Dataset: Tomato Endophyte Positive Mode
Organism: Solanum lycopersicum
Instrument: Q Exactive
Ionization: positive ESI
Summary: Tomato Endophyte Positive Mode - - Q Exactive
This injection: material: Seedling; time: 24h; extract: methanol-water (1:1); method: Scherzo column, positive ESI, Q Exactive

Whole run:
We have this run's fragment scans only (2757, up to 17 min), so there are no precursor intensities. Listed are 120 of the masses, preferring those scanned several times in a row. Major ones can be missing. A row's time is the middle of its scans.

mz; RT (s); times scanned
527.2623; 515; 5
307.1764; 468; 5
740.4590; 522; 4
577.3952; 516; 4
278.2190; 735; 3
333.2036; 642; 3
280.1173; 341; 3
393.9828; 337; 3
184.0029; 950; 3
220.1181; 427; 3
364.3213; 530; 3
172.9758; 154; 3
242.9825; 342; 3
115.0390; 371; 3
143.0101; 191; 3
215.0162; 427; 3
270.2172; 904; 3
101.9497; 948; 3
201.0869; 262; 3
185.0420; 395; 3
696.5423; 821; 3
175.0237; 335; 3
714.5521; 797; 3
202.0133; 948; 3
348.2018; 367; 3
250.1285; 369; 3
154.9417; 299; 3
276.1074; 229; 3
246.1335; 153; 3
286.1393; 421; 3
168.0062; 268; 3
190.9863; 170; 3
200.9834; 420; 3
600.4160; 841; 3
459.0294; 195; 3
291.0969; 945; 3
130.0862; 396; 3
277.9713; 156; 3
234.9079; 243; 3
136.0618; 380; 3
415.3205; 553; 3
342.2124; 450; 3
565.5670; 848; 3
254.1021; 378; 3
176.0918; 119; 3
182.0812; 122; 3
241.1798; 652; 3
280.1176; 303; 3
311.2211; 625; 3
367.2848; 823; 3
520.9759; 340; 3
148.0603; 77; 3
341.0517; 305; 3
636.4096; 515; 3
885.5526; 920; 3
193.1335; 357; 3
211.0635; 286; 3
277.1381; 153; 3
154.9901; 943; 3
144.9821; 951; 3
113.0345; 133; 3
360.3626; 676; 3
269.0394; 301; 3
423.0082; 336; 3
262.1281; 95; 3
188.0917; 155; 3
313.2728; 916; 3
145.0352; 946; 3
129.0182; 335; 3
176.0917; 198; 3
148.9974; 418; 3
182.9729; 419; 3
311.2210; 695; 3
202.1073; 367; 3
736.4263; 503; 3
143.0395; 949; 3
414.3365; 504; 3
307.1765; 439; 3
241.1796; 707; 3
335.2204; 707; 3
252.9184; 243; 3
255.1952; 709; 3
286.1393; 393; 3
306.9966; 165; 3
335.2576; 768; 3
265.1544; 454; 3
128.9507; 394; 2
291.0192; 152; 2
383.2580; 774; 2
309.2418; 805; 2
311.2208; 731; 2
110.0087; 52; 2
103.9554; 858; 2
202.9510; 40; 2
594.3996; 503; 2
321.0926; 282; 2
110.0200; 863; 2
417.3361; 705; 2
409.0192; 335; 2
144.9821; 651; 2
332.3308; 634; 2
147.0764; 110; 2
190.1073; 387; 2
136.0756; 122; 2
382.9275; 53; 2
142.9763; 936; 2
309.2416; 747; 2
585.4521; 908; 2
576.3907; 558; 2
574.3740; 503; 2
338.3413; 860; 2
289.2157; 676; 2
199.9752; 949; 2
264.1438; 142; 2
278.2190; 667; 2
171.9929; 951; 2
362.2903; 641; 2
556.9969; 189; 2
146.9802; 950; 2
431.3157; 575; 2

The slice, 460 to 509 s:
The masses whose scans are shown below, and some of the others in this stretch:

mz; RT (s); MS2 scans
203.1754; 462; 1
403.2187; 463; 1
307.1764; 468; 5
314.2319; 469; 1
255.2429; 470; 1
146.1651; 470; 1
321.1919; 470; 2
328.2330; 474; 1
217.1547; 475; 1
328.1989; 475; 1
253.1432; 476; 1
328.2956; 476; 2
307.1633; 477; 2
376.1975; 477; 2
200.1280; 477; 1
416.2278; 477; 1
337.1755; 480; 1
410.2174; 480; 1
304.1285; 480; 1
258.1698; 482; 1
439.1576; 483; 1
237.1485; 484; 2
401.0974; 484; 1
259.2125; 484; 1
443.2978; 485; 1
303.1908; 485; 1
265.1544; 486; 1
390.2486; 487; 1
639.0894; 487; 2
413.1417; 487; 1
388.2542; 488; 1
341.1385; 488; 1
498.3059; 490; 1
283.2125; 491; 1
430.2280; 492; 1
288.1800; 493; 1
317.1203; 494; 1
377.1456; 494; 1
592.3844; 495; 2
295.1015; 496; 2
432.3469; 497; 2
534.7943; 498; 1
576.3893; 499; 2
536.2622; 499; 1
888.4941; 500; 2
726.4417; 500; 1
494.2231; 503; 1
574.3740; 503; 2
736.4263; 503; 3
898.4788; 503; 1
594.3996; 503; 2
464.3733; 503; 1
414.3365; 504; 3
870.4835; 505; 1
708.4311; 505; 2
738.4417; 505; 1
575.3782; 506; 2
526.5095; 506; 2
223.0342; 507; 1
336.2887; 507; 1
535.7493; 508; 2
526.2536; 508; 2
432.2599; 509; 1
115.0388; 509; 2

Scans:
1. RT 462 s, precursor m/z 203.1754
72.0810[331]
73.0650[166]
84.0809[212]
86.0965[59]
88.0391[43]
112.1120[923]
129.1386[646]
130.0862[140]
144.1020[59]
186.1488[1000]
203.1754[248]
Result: Composition C10H23N2O2+; not identified further.
Annotated peaks:
- m/z 203.1754 C10H23N2O2+ (precursor)
- m/z 186.1488 C10H20NO2+ (NH3 lost)
- m/z 144.1020 C7H14NO2+ (C3H9N lost)
- m/z 130.0862 C6H12NO2+ (C4H11N lost)
- m/z 129.1386 C7H17N2+ (C3H6O2 lost)
- m/z 112.1120 C7H14N+ (C3H9NO2 lost)
- m/z 88.0391 C3H6NO2+
- m/z 86.0965 C5H12N+
- m/z 84.0809 C5H10N+
- m/z 73.0650 C4H9O+
- m/z 72.0810 C4H10N+

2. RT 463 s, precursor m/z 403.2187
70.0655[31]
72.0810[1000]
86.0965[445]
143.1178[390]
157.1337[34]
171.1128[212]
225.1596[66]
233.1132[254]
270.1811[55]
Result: C17H31N4O7+; most likely C17H30N4O7 as [M+H]+. No structure assigned.
Chance of each structure for C17H30N4O7 [M+H]+:
- CC(C)CC(NC(=O)CN)C(=O)NC(C(=O)NC(CC(=O)O)C(=O)O)C(C)C (in silico): 7%
- CCC(C)C(NC(=O)CN)C(=O)NC(C(=O)NC(CC(=O)O)C(=O)O)C(C)C (in silico): 4%
- other: 89%
Annotated peaks:
- m/z 270.1811 C13H24N3O3+
- m/z 233.1132 C9H17N2O5+
- m/z 225.1596 C12H21N2O2+
- m/z 171.1128 C8H15N2O2+
- m/z 143.1178 C7H15N2O+
- m/z 86.0965 C5H12N+
- m/z 72.0810 C4H10N+

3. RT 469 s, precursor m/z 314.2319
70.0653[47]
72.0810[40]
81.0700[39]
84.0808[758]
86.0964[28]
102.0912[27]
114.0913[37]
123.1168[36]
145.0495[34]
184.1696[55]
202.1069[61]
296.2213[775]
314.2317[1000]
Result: Composition C17H32NO4+; not identified further.
Annotated peaks:
- m/z 314.2317 C17H32NO4+ (precursor)
- m/z 296.2213 C17H30NO3+ (H2O lost)
- m/z 202.1069 C9H16NO4+
- m/z 184.1696 C11H22NO+
- m/z 145.0495 C6H9O4+
- m/z 123.1168 C9H15+
- m/z 114.0913 C6H12NO+
- m/z 84.0808 C5H10N+
- m/z 81.0700 C6H9+
- m/z 72.0810 C4H10N+
- m/z 70.0653 C4H8N+

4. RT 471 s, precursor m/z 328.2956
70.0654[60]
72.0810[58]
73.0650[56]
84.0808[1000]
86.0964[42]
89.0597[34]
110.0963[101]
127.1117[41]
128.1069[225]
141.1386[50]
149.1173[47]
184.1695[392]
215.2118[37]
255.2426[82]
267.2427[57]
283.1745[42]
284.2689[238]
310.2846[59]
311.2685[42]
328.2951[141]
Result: C18H38N3O2+; most likely C18H37N3O2 as [M+H]+. No structure assigned.
Annotated peaks:
- m/z 328.2951 C18H38N3O2+ (precursor)
- m/z 311.2685 C18H35N2O2+ (NH3 lost)
- m/z 310.2846 C18H36N3O+ (H2O lost)
- m/z 284.2689 C16H34N3O+ (C2H4O lost)
- m/z 267.2427 C16H31N2O+ (C2H7NO lost)
- m/z 255.2426 C15H31N2O+ (C3H7NO lost)
- m/z 184.1695 C11H22NO+
- m/z 141.1386 C8H17N2+
- m/z 128.1069 C7H14NO+
- m/z 127.1117 C8H15O+
- m/z 110.0963 C7H12N+
- m/z 86.0964 C5H12N+
- m/z 84.0808 C5H10N+
- m/z 73.0650 C4H9O+
- m/z 72.0810 C4H10N+
- m/z 70.0654 C4H8N+

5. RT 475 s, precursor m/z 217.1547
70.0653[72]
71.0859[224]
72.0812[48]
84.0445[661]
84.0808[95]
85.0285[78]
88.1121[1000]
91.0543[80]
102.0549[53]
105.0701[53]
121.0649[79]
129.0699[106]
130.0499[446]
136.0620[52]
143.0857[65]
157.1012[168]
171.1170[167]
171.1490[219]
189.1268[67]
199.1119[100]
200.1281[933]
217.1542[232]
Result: C10H21N2O3+; most likely C10H20N2O3 as [M+H]+. No structure assigned.
Chance of each structure for C10H20N2O3 [M+H]+:
- 2-amino-5-oxo-5-(pentylamino)pentanoic acid, CCCCCNC(=O)CCC(N)C(=O)O: 17%
- CC(C)CCNC(=O)CCC(N)C(=O)O (in silico): 8%
- 2-amino-5-(2-methylbutylamino)-5-oxopentanoic acid, CCC(C)CNC(=O)CCC(N)C(=O)O (in silico): 5%
- other: 70%
Annotated peaks:
- m/z 217.1542 C10H21N2O3+ (precursor)
- m/z 200.1281 C10H18NO3+ (NH3 lost)
- m/z 171.1490 C9H19N2O+ (CH2O2 lost)
- m/z 130.0499 C5H8NO3+ (C5H13N lost)
- m/z 121.0649 C8H9O+
- m/z 105.0701 C8H9+
- m/z 102.0549 C4H8NO2+
- m/z 91.0543 C7H7+
- m/z 88.1121 C5H14N+
- m/z 85.0285 C4H5O2+
- m/z 84.0808 C5H10N+
- m/z 84.0445 C4H6NO+
- m/z 72.0812 C4H10N+
- m/z 71.0859 C5H11+
- m/z 70.0653 C4H8N+

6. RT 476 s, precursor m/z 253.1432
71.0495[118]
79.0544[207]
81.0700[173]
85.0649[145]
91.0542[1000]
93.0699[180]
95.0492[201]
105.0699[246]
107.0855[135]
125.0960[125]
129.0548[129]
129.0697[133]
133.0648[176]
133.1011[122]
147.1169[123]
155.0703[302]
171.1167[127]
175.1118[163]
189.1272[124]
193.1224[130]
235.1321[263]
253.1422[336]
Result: Composition C14H21O4+; not identified further.
Chance of each structure for C14H20O4 [M+H]+:
- aspergillide C, CC1CCCC=CC2C=CC(O)C(CC(=O)O1)O2: 11%
- CC1CCCCC2C(=O)C=CC(O)C2CC(=O)O1: 3%
- other: 86%
Annotated peaks:
- m/z 253.1422 C14H21O4+ (precursor)
- m/z 235.1321 C14H19O3+ (H2O lost)
- m/z 193.1224 C12H17O2+ (C2H4O2 lost)
- m/z 189.1272 C13H17O+ (CH2O2 + H2O lost)
- m/z 175.1118 C12H15O+ (C2H6O3 lost)
- m/z 171.1167 C13H15+
- m/z 155.0703 C8H11O3+ (C6H10O lost)
- m/z 147.1169 C11H15+
- m/z 133.1011 C10H13+
- m/z 133.0648 C9H9O+
- m/z 129.0697 C10H9+
- m/z 129.0548 C6H9O3+
- m/z 125.0960 C8H13O+
- m/z 107.0855 C8H11+
- m/z 105.0699 C8H9+
- m/z 95.0492 C6H7O+
- m/z 93.0699 C7H9+
- m/z 91.0542 C7H7+
- m/z 85.0649 C5H9O+
- m/z 81.0700 C6H9+
- m/z 79.0544 C6H7+
- m/z 71.0495 C4H7O+

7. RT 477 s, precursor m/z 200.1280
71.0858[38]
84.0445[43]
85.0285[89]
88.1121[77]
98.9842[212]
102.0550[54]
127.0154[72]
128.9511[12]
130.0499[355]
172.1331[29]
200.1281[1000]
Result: Appears at about the same time as scan 5, and together they fit one molecule, C10H20N2O3, as [M+H]+ there and [M+H-NH3]+ here. The ion is then C10H18NO3+.
Annotated peaks:
- m/z 200.1281 C10H18NO3+ (precursor)
- m/z 172.1331 C9H18NO2+ (CO lost)
- m/z 130.0499 C5H8NO3+ (C5H10 lost)
- m/z 102.0550 C4H8NO2+ (C6H10O lost)
- m/z 88.1121 C5H14N+
- m/z 85.0285 C4H5O2+
- m/z 84.0445 C4H6NO+
- m/z 71.0858 C5H11+

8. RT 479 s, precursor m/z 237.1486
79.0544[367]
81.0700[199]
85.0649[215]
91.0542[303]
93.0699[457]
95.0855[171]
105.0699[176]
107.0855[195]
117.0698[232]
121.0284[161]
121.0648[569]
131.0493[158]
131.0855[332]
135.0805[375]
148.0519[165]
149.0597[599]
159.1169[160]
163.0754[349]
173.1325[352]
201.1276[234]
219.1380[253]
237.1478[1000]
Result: Losses from the precursor: H2O to 219.1380, 2 H2O to 201.1276, CH2O2 + H2O to 173.1325. Fragments with one fitting formula: 173.1325 C13H17+, 159.1169 C12H15+, 135.0805 C9H11O+, 131.0855 C10H11+, 121.0648 C8H9O+, 117.0698 C9H9+, 107.0855 C8H11+, 105.0699 C8H9+, 95.0855 C7H11+, 93.0699 C7H9+, 91.0542 C7H7+, 85.0649 C5H9O+, 81.0700 C6H9+, 79.0544 C6H7+. No confident formula. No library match.

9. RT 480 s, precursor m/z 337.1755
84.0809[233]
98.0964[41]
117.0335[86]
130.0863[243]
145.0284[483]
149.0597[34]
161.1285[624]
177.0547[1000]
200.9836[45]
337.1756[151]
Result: C17H25N2O5+; most likely C17H24N2O5 as [M+H]+. No structure assigned.
Chance of each structure for C17H24N2O5 [M+H]+:
- CNC(CCCCNC(=O)C=Cc1ccc(O)c(OC)c1)C(=O)O (in silico): 9%
- CNCCCCC(NC(=O)C=Cc1ccc(O)c(OC)c1)C(=O)O (in silico): 6%
- other: 85%
Annotated peaks:
- m/z 337.1756 C17H25N2O5+ (precursor)
- m/z 177.0547 C10H9O3+
- m/z 161.1285 C7H17N2O2+
- m/z 145.0284 C9H5O2+
- m/z 130.0863 C6H12NO2+
- m/z 117.0335 C8H5O+
- m/z 98.0964 C6H12N+
- m/z 84.0809 C5H10N+

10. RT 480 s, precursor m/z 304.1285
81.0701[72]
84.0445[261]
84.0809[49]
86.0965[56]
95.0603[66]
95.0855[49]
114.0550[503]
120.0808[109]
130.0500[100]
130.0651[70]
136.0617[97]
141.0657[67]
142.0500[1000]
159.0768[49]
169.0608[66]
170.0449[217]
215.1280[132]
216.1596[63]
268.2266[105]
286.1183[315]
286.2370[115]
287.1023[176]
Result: C15H18N3O4+; most likely C15H17N3O4 as [M+H]+. No structure assigned. Class: Carboxylic acids and derivatives.
Chance of each structure for C15H17N3O4 [M+H]+:
- NC(=O)CCC(NCC(=O)c1c[nH]c2ccccc12)C(=O)O (in silico): 22%
- other: 78%
Annotated peaks:
- m/z 287.1023 C15H15N2O4+ (NH3 lost)
- m/z 286.1183 C15H16N3O3+ (H2O lost)
- m/z 170.0449 C7H8NO4+
- m/z 169.0608 C7H9N2O3+
- m/z 159.0768 C6H11N2O3+
- m/z 142.0500 C6H8NO3+
- m/z 141.0657 C6H9N2O2+
- m/z 130.0651 C9H8N+
- m/z 130.0500 C5H8NO3+
- m/z 120.0808 C8H10N+
- m/z 114.0550 C5H8NO2+
- m/z 95.0855 C7H11+
- m/z 95.0603 C5H7N2+
- m/z 86.0965 C5H12N+
- m/z 84.0809 C5H10N+
- m/z 84.0445 C4H6NO+
- m/z 81.0701 C6H9+

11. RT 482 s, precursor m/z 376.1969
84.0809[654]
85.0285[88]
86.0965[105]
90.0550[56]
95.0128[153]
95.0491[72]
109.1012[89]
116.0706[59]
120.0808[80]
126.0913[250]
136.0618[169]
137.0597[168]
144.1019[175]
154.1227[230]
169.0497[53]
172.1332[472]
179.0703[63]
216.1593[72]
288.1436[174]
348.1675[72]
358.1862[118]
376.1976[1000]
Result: Precursor ion composition C17H30NO8+; no structure assigned.
Annotated peaks:
- m/z 376.1976 C17H30NO8+ (precursor)
- m/z 358.1862 C17H28NO7+ (H2O lost)
- m/z 288.1436 C13H22NO6+ (C4H8O2 lost)
- m/z 216.1593 C11H22NO3+
- m/z 179.0703 C10H11O3+
- m/z 172.1332 C9H18NO2+
- m/z 169.0497 C8H9O4+
- m/z 154.1227 C9H16NO+
- m/z 144.1019 C7H14NO2+
- m/z 137.0597 C8H9O2+
- m/z 126.0913 C7H12NO+
- m/z 120.0808 C8H10N+
- m/z 116.0706 C5H10NO2+
- m/z 109.1012 C8H13+
- m/z 95.0491 C6H7O+
- m/z 95.0128 C5H3O2+
- m/z 90.0550 C3H8NO2+
- m/z 86.0965 C5H12N+
- m/z 85.0285 C4H5O2+
- m/z 84.0809 C5H10N+

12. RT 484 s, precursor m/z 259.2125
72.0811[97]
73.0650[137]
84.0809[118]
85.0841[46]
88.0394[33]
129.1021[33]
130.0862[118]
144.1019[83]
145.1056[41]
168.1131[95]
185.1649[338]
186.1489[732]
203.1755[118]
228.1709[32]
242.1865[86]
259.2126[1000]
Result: Composition C12H27N4O2+; not identified further.
Annotated peaks:
- m/z 259.2126 C12H27N4O2+ (precursor)
- m/z 242.1865 C12H24N3O2+ (NH3 lost)
- m/z 228.1709 C11H22N3O2+ (CH5N lost)
- m/z 203.1755 C10H23N2O2+ (C2H4N2 lost)
- m/z 186.1489 C10H20NO2+ (C2H7N3 lost)
- m/z 185.1649 C10H21N2O+ (C2H6N2O lost)
- m/z 144.1019 C7H14NO2+
- m/z 130.0862 C6H12NO2+
- m/z 129.1021 C6H13N2O+
- m/z 88.0394 C3H6NO2+
- m/z 84.0809 C5H10N+
- m/z 73.0650 C4H9O+
- m/z 72.0811 C4H10N+

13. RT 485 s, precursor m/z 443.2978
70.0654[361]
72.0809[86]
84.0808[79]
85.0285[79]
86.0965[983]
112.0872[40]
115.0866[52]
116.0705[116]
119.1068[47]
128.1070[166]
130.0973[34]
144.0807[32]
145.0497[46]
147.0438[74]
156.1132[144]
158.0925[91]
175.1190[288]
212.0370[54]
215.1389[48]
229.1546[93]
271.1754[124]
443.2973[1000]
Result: C20H39N6O5+; most likely C20H38N6O5 as [M+H]+. No structure assigned.
Annotated peaks:
- m/z 443.2973 C20H39N6O5+ (precursor)
- m/z 271.1754 C12H23N4O3+
- m/z 229.1546 C11H21N2O3+
- m/z 215.1389 C10H19N2O3+
- m/z 175.1190 C6H15N4O2+
- m/z 158.0925 C6H12N3O2+
- m/z 156.1132 C7H14N3O+
- m/z 147.0438 C9H7O2+
- m/z 145.0497 C6H9O4+
- m/z 128.1070 C7H14NO+
- m/z 119.1068 C6H15O2+
- m/z 116.0705 C5H10NO2+
- m/z 115.0866 C5H11N2O+
- m/z 112.0872 C5H10N3+
- m/z 86.0965 C5H12N+
- m/z 85.0285 C4H5O2+
- m/z 84.0808 C5H10N+
- m/z 72.0809 C4H10N+
- m/z 70.0654 C4H8N+

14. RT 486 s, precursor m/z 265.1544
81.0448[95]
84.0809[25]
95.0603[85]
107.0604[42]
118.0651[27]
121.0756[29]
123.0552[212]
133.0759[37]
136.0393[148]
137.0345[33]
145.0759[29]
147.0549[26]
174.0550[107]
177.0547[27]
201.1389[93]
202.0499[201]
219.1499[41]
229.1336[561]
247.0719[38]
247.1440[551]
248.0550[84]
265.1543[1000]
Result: Composition C14H21N2O3+; not identified further.
Annotated peaks:
- m/z 265.1543 C14H21N2O3+ (precursor)
- m/z 247.1440 C14H19N2O2+ (H2O lost)
- m/z 229.1336 C14H17N2O+ (2 H2O lost)
- m/z 219.1499 C13H19N2O+ (CH2O2 lost)
- m/z 201.1389 C13H17N2+ (CH2O2 + H2O lost)
- m/z 177.0547 C10H9O3+ (C4H12N2 lost)
- m/z 147.0549 C8H7N2O+
- m/z 145.0759 C9H9N2+
- m/z 137.0345 C6H5N2O2+
- m/z 136.0393 C7H6NO2+
- m/z 133.0759 C8H9N2+
- m/z 123.0552 C6H7N2O+
- m/z 121.0756 C7H9N2+
- m/z 118.0651 C8H8N+
- m/z 107.0604 C6H7N2+
- m/z 95.0603 C5H7N2+
- m/z 84.0809 C5H10N+
- m/z 81.0448 C4H5N2+

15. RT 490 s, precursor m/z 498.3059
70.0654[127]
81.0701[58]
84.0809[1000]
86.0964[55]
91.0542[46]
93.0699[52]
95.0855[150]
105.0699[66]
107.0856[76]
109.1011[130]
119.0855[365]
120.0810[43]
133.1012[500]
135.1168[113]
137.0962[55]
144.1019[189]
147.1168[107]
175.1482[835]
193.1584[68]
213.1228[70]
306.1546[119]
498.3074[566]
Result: Composition C26H44NO8+; not identified further.
Annotated peaks:
- m/z 498.3074 C26H44NO8+ (precursor)
- m/z 306.1546 C13H24NO7+
- m/z 193.1584 C13H21O+
- m/z 175.1482 C13H19+
- m/z 147.1168 C11H15+
- m/z 144.1019 C7H14NO2+
- m/z 137.0962 C9H13O+
- m/z 135.1168 C10H15+
- m/z 133.1012 C10H13+
- m/z 120.0810 C8H10N+
- m/z 119.0855 C9H11+
- m/z 109.1011 C8H13+
- m/z 107.0856 C8H11+
- m/z 105.0699 C8H9+
- m/z 95.0855 C7H11+
- m/z 93.0699 C7H9+
- m/z 91.0542 C7H7+
- m/z 86.0964 C5H12N+
- m/z 84.0809 C5H10N+
- m/z 81.0701 C6H9+
- m/z 70.0654 C4H8N+

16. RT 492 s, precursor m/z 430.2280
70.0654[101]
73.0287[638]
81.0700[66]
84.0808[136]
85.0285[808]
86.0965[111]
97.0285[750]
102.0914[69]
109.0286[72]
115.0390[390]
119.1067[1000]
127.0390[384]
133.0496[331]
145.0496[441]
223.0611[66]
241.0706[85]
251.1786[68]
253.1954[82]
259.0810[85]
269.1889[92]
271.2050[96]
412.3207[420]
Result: C17H36NO11+; most likely C17H32O11 as [M+NH4]+. No structure assigned.
Annotated peaks:
- m/z 223.0611 C11H11O5+
- m/z 145.0496 C6H9O4+
- m/z 133.0496 C5H9O4+
- m/z 127.0390 C6H7O3+
- m/z 119.1067 C6H15O2+
- m/z 115.0390 C5H7O3+
- m/z 109.0286 C6H5O2+
- m/z 97.0285 C5H5O2+
- m/z 85.0285 C4H5O2+
- m/z 81.0700 C6H9+
- m/z 73.0287 C3H5O2+

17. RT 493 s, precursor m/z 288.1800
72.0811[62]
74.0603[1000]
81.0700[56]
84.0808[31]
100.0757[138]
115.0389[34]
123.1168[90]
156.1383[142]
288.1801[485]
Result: C14H26NO5+; most likely C14H25NO5 as [M+H]+. No structure assigned.
Chance of each structure for C14H25NO5 [M+H]+:
- COC(=O)CCC(=O)OC1CC(C)(C)N(O)C(C)(C)C1: 16%
- CC1(C)CC(OC(=O)CCCC(=O)O)CC(C)(C)N1O (in silico): 11%
- CC(CC(=O)O)C(=O)OC1CC(C)(C)N(O)C(C)(C)C1: 4%
- other: 69%
Annotated peaks:
- m/z 288.1801 C14H26NO5+ (precursor)
- m/z 156.1383 C9H18NO+
- m/z 123.1168 C9H15+
- m/z 100.0757 C5H10NO+
- m/z 81.0700 C6H9+
- m/z 74.0603 C3H8NO+
- m/z 72.0811 C4H10N+

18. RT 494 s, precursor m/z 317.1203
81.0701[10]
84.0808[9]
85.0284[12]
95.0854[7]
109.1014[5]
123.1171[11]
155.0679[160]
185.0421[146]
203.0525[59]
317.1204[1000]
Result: C12H22NaO8+; most likely C12H22O8 as [M+Na]+. No structure assigned.
Annotated peaks:
- m/z 317.1204 C12H22NaO8+ (precursor)
- m/z 203.0525 C6H12NaO6+
- m/z 185.0421 C6H10NaO5+
- m/z 155.0679 C6H12NaO3+
- m/z 123.1171 C9H15+
- m/z 95.0854 C7H11+
- m/z 85.0284 C4H5O2+
- m/z 81.0701 C6H9+

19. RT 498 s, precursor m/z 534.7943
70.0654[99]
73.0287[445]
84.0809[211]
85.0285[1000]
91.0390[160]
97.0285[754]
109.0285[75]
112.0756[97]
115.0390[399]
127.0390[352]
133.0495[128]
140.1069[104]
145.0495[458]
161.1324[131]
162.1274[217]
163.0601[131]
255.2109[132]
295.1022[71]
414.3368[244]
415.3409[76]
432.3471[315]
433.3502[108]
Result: Fragments with one fitting formula: 162.1274 C11H16N+, 161.1324 C12H17+, 140.1069 C8H14NO+, 127.0390 C6H7O3+, 115.0390 C5H7O3+, 112.0756 C6H10NO+, 109.0285 C6H5O2+, 97.0285 C5H5O2+, 91.0390 C3H7O3+, 85.0285 C4H5O2+, 84.0809 C5H10N+, 73.0287 C3H5O2+, 70.0654 C4H8N+. No confident formula. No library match.

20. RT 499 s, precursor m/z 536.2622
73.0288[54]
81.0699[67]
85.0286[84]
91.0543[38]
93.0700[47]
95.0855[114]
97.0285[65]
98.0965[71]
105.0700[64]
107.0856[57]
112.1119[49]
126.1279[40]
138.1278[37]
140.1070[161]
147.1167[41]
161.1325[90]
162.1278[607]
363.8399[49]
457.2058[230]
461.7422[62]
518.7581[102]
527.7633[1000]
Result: Fragments with one fitting formula: 162.1278 C11H16N+, 161.1325 C12H17+, 140.1070 C8H14NO+, 107.0856 C8H11+, 105.0700 C8H9+, 98.0965 C6H12N+, 97.0285 C5H5O2+, 95.0855 C7H11+, 85.0286 C4H5O2+, 81.0699 C6H9+, 73.0288 C3H5O2+. No confident formula. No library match.

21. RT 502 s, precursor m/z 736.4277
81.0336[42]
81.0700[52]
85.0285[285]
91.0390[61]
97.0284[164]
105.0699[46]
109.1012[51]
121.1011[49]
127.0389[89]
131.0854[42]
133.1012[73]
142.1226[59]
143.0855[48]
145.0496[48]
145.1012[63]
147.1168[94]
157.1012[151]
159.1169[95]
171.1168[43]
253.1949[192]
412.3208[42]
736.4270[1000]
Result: Composition C39H62NO12+; not identified further. Class: Steroids and steroid derivatives.
Annotated peaks:
- m/z 736.4270 C39H62NO12+ (precursor)
- m/z 412.3208 C27H42NO2+
- m/z 253.1949 C19H25+
- m/z 171.1168 C13H15+
- m/z 159.1169 C12H15+
- m/z 157.1012 C12H13+
- m/z 147.1168 C11H15+
- m/z 145.1012 C11H13+
- m/z 145.0496 C6H9O4+
- m/z 143.0855 C11H11+
- m/z 142.1226 C8H16NO+
- m/z 133.1012 C10H13+
- m/z 131.0854 C10H11+
- m/z 127.0389 C6H7O3+
- m/z 121.1011 C9H13+
- m/z 109.1012 C8H13+
- m/z 105.0699 C8H9+
- m/z 97.0284 C5H5O2+
- m/z 91.0390 C3H7O3+
- m/z 85.0285 C4H5O2+
- m/z 81.0700 C6H9+
- m/z 81.0336 C5H5O+

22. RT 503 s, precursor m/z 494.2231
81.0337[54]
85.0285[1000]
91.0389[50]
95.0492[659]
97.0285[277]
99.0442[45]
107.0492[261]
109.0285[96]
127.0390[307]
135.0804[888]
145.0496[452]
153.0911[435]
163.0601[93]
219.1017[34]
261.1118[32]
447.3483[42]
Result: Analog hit: jasminoside R | CC1=C(C(=O)OC2OC(COC3OC(CO)C(O)C(O)C3O)C(O)C(O)C2O)C(C)(C)CC=C1 | [M+NH4]+ | delta -14.0157 | -CH2. That gives C21H32O12 ([M+NH4]+). The scaffold is a hypothesis.
Annotated peaks:
- m/z 163.0601 C6H11O5+
- m/z 153.0911 C9H13O2+
- m/z 145.0496 C6H9O4+
- m/z 135.0804 C9H11O+
- m/z 127.0390 C6H7O3+
- m/z 109.0285 C6H5O2+
- m/z 107.0492 C7H7O+
- m/z 99.0442 C5H7O2+
- m/z 97.0285 C5H5O2+
- m/z 95.0492 C6H7O+
- m/z 91.0389 C3H7O3+
- m/z 85.0285 C4H5O2+
- m/z 81.0337 C5H5O+

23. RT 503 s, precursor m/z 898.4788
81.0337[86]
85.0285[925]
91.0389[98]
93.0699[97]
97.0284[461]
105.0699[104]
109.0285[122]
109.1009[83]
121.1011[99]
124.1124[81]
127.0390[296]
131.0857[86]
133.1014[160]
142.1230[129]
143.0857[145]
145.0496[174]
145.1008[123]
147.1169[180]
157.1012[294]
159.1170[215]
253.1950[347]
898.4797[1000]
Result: Composition C45H72NO17+; not identified further.
Annotated peaks:
- m/z 898.4797 C45H72NO17+ (precursor)
- m/z 253.1950 C19H25+
- m/z 159.1170 C12H15+
- m/z 157.1012 C12H13+
- m/z 147.1169 C11H15+
- m/z 145.1008 C11H13+
- m/z 145.0496 C6H9O4+
- m/z 143.0857 C11H11+
- m/z 142.1230 C8H16NO+
- m/z 133.1014 C10H13+
- m/z 131.0857 C10H11+
- m/z 127.0390 C6H7O3+
- m/z 124.1124 C8H14N+
- m/z 121.1011 C9H13+
- m/z 109.1009 C8H13+
- m/z 109.0285 C6H5O2+
- m/z 105.0699 C8H9+
- m/z 97.0284 C5H5O2+
- m/z 93.0699 C7H9+
- m/z 91.0389 C3H7O3+
- m/z 85.0285 C4H5O2+
- m/z 81.0337 C5H5O+

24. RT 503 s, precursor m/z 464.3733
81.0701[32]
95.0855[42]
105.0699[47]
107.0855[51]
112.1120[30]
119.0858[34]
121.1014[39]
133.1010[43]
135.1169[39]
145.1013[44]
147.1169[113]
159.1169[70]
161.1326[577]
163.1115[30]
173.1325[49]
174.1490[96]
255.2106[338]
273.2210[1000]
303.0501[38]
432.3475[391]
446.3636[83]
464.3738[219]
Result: Composition C28H50NO4+; not identified further. Class: Steroids and steroid derivatives.
Annotated peaks:
- m/z 464.3738 C28H50NO4+ (precursor)
- m/z 446.3636 C28H48NO3+ (H2O lost)
- m/z 432.3475 C27H46NO3+ (CH4O lost)
- m/z 273.2210 C19H29O+
- m/z 255.2106 C19H27+
- m/z 174.1490 C9H20NO2+
- m/z 173.1325 C13H17+
- m/z 161.1326 C12H17+
- m/z 159.1169 C12H15+
- m/z 147.1169 C11H15+
- m/z 145.1013 C11H13+
- m/z 133.1010 C10H13+
- m/z 107.0855 C8H11+
- m/z 105.0699 C8H9+
- m/z 95.0855 C7H11+

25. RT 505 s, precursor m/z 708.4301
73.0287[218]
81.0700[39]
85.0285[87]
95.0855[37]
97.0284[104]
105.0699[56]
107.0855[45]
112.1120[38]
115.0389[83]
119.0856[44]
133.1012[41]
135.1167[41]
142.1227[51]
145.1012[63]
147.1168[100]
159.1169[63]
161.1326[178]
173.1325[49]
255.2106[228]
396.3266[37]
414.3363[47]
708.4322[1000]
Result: C38H62NO11+; most likely C38H61NO11 as [M+H]+. No structure assigned.
Annotated peaks:
- m/z 708.4322 C38H62NO11+ (precursor)
- m/z 414.3363 C27H44NO2+
- m/z 396.3266 C27H42NO+
- m/z 255.2106 C19H27+
- m/z 173.1325 C13H17+
- m/z 161.1326 C12H17+
- m/z 159.1169 C12H15+
- m/z 147.1168 C11H15+
- m/z 145.1012 C11H13+
- m/z 142.1227 C8H16NO+
- m/z 135.1167 C10H15+
- m/z 133.1012 C10H13+
- m/z 119.0856 C9H11+
- m/z 115.0389 C5H7O3+
- m/z 112.1120 C7H14N+
- m/z 107.0855 C8H11+
- m/z 105.0699 C8H9+
- m/z 97.0284 C5H5O2+
- m/z 95.0855 C7H11+
- m/z 85.0285 C4H5O2+
- m/z 81.0700 C6H9+
- m/z 73.0287 C3H5O2+

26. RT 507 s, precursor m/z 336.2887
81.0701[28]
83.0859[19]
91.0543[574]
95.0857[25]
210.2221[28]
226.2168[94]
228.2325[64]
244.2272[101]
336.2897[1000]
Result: C21H38NO2+; most likely C21H38NO2 as [M]+. No structure assigned.
Chance of each structure for C21H38NO2 [M]+:
- C[N+](C)(CCCCCCCCCCC(O)CO)Cc1ccccc1 (in silico): 18%
- other: 82%
Annotated peaks:
- m/z 336.2897 C21H38NO2+ (precursor)
- m/z 244.2272 C14H30NO2+ (C7H8 lost)
- m/z 228.2325 C14H30NO+
- m/z 226.2168 C14H28NO+
- m/z 210.2221 C14H28N+
- m/z 95.0857 C7H11+
- m/z 91.0543 C7H7+
- m/z 81.0701 C6H9+

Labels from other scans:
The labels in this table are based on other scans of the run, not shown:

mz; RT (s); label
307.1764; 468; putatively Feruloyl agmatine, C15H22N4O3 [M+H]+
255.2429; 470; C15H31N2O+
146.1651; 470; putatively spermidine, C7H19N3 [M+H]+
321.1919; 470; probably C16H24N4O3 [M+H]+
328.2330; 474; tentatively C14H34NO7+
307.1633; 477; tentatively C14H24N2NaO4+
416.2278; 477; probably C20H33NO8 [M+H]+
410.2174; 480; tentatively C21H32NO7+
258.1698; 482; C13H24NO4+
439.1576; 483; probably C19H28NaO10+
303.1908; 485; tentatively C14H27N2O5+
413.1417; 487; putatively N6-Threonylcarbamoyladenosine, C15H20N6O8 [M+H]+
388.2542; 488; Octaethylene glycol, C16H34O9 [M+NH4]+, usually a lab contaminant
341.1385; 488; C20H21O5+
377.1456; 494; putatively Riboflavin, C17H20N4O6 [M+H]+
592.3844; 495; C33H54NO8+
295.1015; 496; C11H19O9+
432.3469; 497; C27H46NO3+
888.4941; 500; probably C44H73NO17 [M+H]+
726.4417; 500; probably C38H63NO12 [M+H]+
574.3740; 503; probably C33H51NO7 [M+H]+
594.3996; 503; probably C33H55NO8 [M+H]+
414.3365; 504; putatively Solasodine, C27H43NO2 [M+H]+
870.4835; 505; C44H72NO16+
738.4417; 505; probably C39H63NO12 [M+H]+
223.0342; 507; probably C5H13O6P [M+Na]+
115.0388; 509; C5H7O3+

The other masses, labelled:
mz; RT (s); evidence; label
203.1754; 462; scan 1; C10H23N2O2+
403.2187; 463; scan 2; probably C17H30N4O7 [M+H]+
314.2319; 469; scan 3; C17H32NO4+
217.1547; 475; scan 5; probably C10H20N2O3 [M+H]+
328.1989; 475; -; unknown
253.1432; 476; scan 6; C14H21O4+
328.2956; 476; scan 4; probably C18H37N3O2 [M+H]+
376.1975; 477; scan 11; C17H30NO8+
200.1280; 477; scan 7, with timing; probably [M+H-NH3]+ of the molecule that gives 217.1547 (C10H20N2O3)
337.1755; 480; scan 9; probably C17H24N2O5 [M+H]+
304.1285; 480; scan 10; probably C15H17N3O4 [M+H]+
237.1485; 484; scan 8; unknown
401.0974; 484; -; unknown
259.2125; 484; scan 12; C12H27N4O2+
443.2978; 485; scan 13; probably C20H38N6O5 [M+H]+
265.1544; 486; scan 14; C14H21N2O3+
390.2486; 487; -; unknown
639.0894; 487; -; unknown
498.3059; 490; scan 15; C26H44NO8+
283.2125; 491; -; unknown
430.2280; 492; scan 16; probably C17H32O11 [M+NH4]+
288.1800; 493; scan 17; probably C14H25NO5 [M+H]+
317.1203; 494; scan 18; probably C12H22O8 [M+Na]+
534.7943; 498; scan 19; unknown
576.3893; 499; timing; probably [M+H-H2O]+ of the molecule that gives 594.3996 (C33H55NO8)
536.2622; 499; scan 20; unknown
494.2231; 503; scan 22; probably C21H32O12 [M+NH4]+
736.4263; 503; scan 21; C39H62NO12+
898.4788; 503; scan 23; C45H72NO17+
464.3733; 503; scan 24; C28H50NO4+
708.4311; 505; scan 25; probably C38H61NO11 [M+H]+
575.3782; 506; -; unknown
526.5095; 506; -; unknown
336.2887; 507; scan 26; probably C21H38NO2 [M]+
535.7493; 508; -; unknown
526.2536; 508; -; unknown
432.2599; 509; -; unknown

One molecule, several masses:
- At 475 s, 2 masses probably come from one molecule, C10H20N2O3: 217.1547 [M+H]+ and 200.1280 [M+H-NH3]+.
- At 503 s, 2 masses probably come from one molecule, C33H55NO8: 594.3996 [M+H]+ and 576.3893 [M+H-H2O]+.